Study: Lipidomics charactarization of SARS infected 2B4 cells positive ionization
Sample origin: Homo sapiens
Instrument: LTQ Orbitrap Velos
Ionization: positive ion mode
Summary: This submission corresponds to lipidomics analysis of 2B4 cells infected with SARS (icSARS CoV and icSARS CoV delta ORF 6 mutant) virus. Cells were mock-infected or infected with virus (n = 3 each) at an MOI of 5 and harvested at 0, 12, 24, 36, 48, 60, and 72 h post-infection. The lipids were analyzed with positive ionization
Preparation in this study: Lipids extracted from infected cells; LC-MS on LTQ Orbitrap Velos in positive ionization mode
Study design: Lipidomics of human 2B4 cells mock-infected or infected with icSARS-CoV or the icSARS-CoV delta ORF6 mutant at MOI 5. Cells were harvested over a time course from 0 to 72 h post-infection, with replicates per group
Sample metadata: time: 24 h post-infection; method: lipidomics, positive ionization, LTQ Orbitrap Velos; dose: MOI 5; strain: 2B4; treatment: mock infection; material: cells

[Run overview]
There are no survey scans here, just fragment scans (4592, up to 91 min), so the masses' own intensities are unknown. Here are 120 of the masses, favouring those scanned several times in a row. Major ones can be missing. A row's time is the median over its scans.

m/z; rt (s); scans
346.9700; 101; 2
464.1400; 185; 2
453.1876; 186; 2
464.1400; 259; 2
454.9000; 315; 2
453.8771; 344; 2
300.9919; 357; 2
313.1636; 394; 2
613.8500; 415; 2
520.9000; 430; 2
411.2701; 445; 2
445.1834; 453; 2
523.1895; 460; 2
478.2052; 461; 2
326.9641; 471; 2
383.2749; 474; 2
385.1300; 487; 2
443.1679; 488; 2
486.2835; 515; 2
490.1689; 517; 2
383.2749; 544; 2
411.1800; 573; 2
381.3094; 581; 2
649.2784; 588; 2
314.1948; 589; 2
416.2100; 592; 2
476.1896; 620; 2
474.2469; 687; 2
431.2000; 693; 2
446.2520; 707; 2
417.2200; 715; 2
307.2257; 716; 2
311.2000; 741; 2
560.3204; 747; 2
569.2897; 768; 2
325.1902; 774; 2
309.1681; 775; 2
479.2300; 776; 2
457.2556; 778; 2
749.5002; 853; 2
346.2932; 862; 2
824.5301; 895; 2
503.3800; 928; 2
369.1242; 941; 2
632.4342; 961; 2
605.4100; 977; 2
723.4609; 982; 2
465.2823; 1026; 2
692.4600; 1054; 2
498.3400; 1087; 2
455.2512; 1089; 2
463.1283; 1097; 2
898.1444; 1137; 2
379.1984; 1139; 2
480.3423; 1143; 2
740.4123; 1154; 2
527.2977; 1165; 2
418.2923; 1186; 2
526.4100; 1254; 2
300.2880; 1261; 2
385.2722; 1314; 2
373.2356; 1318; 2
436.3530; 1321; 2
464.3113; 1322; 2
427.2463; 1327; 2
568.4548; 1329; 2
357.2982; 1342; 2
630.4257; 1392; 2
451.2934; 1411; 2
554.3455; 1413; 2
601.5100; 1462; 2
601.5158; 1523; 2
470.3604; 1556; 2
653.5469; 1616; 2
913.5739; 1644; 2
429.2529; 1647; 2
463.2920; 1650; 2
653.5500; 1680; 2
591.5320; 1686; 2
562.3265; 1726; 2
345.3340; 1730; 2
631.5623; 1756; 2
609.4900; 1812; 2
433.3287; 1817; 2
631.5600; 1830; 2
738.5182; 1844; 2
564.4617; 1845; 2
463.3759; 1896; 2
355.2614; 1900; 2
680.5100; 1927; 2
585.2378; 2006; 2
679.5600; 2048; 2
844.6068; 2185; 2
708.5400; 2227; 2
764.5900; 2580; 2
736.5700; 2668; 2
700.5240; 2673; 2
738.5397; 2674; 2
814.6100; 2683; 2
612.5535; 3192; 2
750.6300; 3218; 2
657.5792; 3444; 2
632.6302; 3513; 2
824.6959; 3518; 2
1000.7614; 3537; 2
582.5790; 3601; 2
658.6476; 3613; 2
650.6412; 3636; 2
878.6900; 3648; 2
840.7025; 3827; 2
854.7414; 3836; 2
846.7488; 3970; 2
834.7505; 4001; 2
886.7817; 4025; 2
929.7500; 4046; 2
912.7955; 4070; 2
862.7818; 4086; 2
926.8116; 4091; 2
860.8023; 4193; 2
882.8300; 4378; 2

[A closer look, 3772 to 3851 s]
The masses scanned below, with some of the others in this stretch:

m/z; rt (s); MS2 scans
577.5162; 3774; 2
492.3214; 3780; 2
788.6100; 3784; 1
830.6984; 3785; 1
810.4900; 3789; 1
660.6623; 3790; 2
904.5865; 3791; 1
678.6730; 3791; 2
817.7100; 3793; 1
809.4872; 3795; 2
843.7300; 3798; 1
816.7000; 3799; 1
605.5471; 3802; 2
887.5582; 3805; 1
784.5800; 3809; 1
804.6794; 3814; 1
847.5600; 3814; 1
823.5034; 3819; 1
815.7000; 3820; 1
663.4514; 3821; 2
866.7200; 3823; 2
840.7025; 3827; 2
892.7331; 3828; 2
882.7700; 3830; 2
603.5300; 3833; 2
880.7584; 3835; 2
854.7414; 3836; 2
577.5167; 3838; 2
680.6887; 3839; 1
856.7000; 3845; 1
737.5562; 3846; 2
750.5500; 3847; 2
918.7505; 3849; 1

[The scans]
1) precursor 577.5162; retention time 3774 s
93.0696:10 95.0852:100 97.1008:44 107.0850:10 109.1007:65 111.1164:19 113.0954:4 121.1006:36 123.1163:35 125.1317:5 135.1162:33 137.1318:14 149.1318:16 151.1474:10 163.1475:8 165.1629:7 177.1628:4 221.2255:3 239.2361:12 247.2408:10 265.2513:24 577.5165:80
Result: The ion is C37H69O4+. Class: Glycerolipids.
Assigned peaks:
93.0696 C7H9+
95.0852 C7H11+
97.1008 C7H13+
107.0850 C8H11+
109.1007 C8H13+
111.1164 C8H15+
121.1006 C9H13+
123.1163 C9H15+
125.1317 C9H17+
135.1162 C10H15+
137.1318 C10H17+
149.1318 C11H17+
151.1474 C11H19+
163.1475 C12H19+
165.1629 C12H21+
239.2361 C16H31O+
247.2408 C18H31+
265.2513 C18H33O+
577.5165 C37H69O4+ (precursor)

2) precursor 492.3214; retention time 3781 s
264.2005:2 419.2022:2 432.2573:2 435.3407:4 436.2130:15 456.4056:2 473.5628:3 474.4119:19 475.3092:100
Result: Best ion formula, uncertain: C28H47NO4P+. Another ion of the same compound would help confirm this. Much of the strong signal is not assigned to this ion.

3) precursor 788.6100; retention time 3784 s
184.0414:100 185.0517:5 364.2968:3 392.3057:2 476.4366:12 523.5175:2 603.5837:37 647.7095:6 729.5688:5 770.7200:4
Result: Best ion formula, uncertain: C44H87NO8P+. A better scan would help confirm this. Much of the strong signal is not assigned to this ion.

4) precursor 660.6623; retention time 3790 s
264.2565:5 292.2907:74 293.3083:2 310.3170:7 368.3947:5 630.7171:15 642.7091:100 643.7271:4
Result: Best ion formula, uncertain: C44H86NO2+. Much of the strong signal is not assigned to this ion.

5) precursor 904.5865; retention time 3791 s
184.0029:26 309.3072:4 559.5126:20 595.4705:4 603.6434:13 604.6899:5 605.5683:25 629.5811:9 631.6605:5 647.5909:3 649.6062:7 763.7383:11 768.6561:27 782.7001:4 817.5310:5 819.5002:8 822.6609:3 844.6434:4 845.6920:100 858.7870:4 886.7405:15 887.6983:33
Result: Best ion formula, uncertain: C47H87NO13P+. Much of the strong signal is not assigned to this ion.

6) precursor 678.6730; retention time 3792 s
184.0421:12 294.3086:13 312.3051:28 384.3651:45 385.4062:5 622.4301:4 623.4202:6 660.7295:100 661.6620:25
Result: Best ion formula, uncertain: C44H88NO3+. A better scan would help confirm this.

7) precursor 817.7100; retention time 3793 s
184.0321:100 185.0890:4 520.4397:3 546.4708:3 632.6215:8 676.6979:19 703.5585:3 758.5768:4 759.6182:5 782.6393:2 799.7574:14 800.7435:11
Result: The ion is C47H98N2O6P+. A better scan would help confirm this.

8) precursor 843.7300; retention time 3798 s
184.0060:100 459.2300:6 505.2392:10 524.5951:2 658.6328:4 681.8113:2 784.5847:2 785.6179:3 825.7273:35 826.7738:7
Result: Best ion formula, uncertain: C49H100N2O6P+. A better scan would help confirm this.

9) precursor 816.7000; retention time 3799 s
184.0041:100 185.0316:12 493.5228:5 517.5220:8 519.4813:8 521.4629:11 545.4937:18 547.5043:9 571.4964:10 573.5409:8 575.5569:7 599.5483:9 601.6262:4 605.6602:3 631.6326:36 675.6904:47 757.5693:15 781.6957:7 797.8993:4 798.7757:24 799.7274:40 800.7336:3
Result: Best ion formula, uncertain: C51H94NO6+. A better scan would help confirm this.

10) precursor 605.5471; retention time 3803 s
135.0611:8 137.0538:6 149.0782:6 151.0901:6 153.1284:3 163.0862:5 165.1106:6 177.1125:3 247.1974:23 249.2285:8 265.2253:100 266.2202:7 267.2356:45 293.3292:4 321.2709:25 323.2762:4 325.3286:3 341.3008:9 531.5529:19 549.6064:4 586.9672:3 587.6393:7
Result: Best ion formula, uncertain: C39H73O4+. A better scan would help confirm this.

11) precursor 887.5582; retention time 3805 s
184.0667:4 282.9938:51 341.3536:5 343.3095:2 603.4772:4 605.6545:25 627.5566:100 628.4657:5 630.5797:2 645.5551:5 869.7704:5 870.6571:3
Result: Best ion formula, uncertain: C47H84O13P+. A better scan would help confirm this.

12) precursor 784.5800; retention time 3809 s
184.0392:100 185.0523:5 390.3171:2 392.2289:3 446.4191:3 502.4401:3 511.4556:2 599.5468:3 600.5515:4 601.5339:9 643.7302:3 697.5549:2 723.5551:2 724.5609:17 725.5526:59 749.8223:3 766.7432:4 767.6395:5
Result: C44H83NO8P+; most likely C44H82NO8P as [M+H]+. No structure assigned. Class: Glycerophospholipids.
Assigned peaks:
184.0392 C11H6NO2+
600.5515 C36H74NO5+ (C8H9O3P lost)
601.5339 C43H69O+
724.5609 C42H79NO6P+ (C2H4O2 lost)

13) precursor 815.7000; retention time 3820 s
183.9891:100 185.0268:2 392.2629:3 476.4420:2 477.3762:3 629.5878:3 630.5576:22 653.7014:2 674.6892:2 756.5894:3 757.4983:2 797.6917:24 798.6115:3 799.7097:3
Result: Best ion formula, uncertain: C47H96N2O6P+. A better scan would help confirm this.

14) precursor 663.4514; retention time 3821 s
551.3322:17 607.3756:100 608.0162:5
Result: The ion is C42H64O4P+. A better scan would help confirm this. Much of the strong signal is not assigned to this ion.

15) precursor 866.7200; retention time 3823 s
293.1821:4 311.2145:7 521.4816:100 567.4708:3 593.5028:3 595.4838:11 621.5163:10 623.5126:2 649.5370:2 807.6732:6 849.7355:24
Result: The ion is C55H96NO6+. A better scan would help confirm this.

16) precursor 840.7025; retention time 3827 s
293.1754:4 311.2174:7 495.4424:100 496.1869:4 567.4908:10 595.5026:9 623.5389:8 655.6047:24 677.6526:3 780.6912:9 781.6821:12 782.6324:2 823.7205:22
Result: Best ion formula, uncertain: C53H94NO6+. Class: Glycerolipids.
Assigned peaks:
495.4424 C34H57NO+•
623.5389 C42H71O3+

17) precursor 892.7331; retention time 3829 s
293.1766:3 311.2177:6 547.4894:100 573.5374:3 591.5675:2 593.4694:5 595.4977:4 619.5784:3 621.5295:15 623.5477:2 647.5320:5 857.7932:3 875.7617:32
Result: C57H98NO6+; most likely C57H94O6 as [M+NH4]+. No structure assigned. Class: Glycerolipids. A better scan would help confirm this.
Assigned peaks:
547.4894 C32H67O6+
621.5295 C38H71NO5+•

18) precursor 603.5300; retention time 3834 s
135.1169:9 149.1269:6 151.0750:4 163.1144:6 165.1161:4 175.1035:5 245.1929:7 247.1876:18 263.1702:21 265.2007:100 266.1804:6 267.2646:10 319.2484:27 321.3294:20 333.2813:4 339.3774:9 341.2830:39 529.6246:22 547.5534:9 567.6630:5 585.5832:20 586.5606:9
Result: The ion is C39H71O4+. A better scan would help confirm this. Much of the strong signal is not assigned to this ion.

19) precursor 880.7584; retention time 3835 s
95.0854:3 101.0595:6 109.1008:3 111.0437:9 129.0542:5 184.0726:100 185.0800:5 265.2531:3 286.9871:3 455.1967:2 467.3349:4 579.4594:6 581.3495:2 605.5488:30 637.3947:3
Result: By mass alone: 129.0542 C6H9O3+, 111.0437 C6H7O2+, 101.0595 C5H9O2+. No confident formula. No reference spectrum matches.

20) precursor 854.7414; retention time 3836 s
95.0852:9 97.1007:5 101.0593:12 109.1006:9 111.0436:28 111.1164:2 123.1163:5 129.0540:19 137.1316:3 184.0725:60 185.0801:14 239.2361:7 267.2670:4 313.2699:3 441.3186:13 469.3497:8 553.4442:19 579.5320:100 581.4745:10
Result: By mass alone: 129.0540 C6H9O3+, 123.1163 C9H15+, 111.0436 C6H7O2+, 109.1006 C8H13+, 101.0593 C5H9O2+, 95.0852 C7H11+. No confident formula. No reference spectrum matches.

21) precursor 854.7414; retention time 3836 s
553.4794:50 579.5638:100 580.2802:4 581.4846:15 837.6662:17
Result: The ion is C51H100NO8+. A better scan would help confirm this.

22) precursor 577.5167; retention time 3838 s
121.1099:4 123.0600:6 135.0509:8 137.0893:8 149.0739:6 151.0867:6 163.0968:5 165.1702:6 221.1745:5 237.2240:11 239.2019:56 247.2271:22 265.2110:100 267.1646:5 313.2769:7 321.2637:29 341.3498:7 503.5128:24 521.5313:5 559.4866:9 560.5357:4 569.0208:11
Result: The ion is C37H69O4+. A better scan would help confirm this.

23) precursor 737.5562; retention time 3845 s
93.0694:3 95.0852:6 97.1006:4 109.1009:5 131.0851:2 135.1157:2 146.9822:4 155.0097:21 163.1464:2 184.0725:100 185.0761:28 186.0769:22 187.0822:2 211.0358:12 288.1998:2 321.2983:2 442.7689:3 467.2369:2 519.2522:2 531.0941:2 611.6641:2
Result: Likely the lipid SM 37:5;O2 (C42H77N2O6P, [M+H]+).
Assigned peaks:
95.0852 C7H11+
109.1009 C8H13+
155.0097 C3H8O5P+
184.0725 C5H15NO4P+
211.0358 C6H12O6P+

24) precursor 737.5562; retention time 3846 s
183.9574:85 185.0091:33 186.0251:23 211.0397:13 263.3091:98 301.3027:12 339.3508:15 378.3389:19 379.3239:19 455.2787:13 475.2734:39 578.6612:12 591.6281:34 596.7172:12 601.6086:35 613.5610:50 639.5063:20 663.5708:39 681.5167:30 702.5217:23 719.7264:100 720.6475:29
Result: Best ion formula, uncertain: C42H78N2O6P+. A better scan would help confirm this.

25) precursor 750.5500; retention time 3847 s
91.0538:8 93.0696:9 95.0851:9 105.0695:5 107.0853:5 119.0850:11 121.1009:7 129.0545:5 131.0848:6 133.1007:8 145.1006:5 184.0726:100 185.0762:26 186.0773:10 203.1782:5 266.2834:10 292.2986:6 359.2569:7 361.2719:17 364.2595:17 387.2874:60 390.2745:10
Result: By mass alone: 145.1006 C11H13+, 133.1007 C10H13+, 131.0848 C10H11+, 121.1009 C9H13+, 119.0850 C9H11+, 107.0853 C8H11+, 105.0695 C8H9+, 95.0851 C7H11+, 93.0696 C7H9+, 91.0538 C7H7+. No confident formula. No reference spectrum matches.

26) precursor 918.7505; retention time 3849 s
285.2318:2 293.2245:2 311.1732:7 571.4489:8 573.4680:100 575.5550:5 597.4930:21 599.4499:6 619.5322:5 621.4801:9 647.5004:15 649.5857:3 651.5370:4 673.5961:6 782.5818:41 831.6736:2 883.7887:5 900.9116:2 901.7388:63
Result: Best ion formula, uncertain: C59H100NO6+.

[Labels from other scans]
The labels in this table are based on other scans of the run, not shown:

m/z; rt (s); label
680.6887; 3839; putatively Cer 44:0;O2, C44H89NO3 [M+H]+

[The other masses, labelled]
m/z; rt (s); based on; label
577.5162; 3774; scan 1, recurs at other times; C37H69O4+ (perhaps background, or a peak's tail)
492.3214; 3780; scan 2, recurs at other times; tentatively C28H47NO4P+ (the spectrum may be mixed) (perhaps background, or a peak's tail)
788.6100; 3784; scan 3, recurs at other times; tentatively C44H87NO8P+ (the spectrum may be mixed) (perhaps background, or a peak's tail)
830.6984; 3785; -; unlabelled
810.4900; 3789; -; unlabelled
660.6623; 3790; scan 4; tentatively C44H86NO2+ (the spectrum may be mixed)
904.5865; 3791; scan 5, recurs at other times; tentatively C47H87NO13P+ (the spectrum may be mixed) (perhaps background, or a peak's tail)
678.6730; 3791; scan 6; tentatively C44H88NO3+
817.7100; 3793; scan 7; probably C47H98N2O6P+
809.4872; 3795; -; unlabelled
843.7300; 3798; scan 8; tentatively C49H100N2O6P+
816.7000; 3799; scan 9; tentatively C51H94NO6+
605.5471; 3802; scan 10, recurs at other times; tentatively C39H73O4+ (perhaps background, or a peak's tail)
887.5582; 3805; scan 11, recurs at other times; tentatively C47H84O13P+ (perhaps background, or a peak's tail)
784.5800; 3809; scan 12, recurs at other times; probably C44H82NO8P [M+H]+ (perhaps background, or a peak's tail)
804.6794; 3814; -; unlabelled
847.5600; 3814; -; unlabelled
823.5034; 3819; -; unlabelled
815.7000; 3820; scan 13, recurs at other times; tentatively C47H96N2O6P+ (perhaps background, or a peak's tail)
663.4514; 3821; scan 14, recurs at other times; probably C42H64O4P+ (the spectrum may be mixed) (perhaps background, or a peak's tail)
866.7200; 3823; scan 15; probably C55H96NO6+
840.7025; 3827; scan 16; tentatively C53H94NO6+
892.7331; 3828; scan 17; probably C57H94O6 [M+NH4]+
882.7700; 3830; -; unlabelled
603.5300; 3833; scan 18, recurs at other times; probably C39H71O4+ (the spectrum may be mixed) (perhaps background, or a peak's tail)
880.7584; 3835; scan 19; unlabelled
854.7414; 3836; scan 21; probably C51H100NO8+
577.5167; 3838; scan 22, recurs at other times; probably C37H69O4+ (perhaps background, or a peak's tail)
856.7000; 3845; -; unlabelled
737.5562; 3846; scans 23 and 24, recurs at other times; likely SM 37:5;O2, C42H77N2O6P [M+H]+ (perhaps background, or a peak's tail)
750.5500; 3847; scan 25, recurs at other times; unlabelled (perhaps background, or a peak's tail)
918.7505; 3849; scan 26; tentatively C59H100NO6+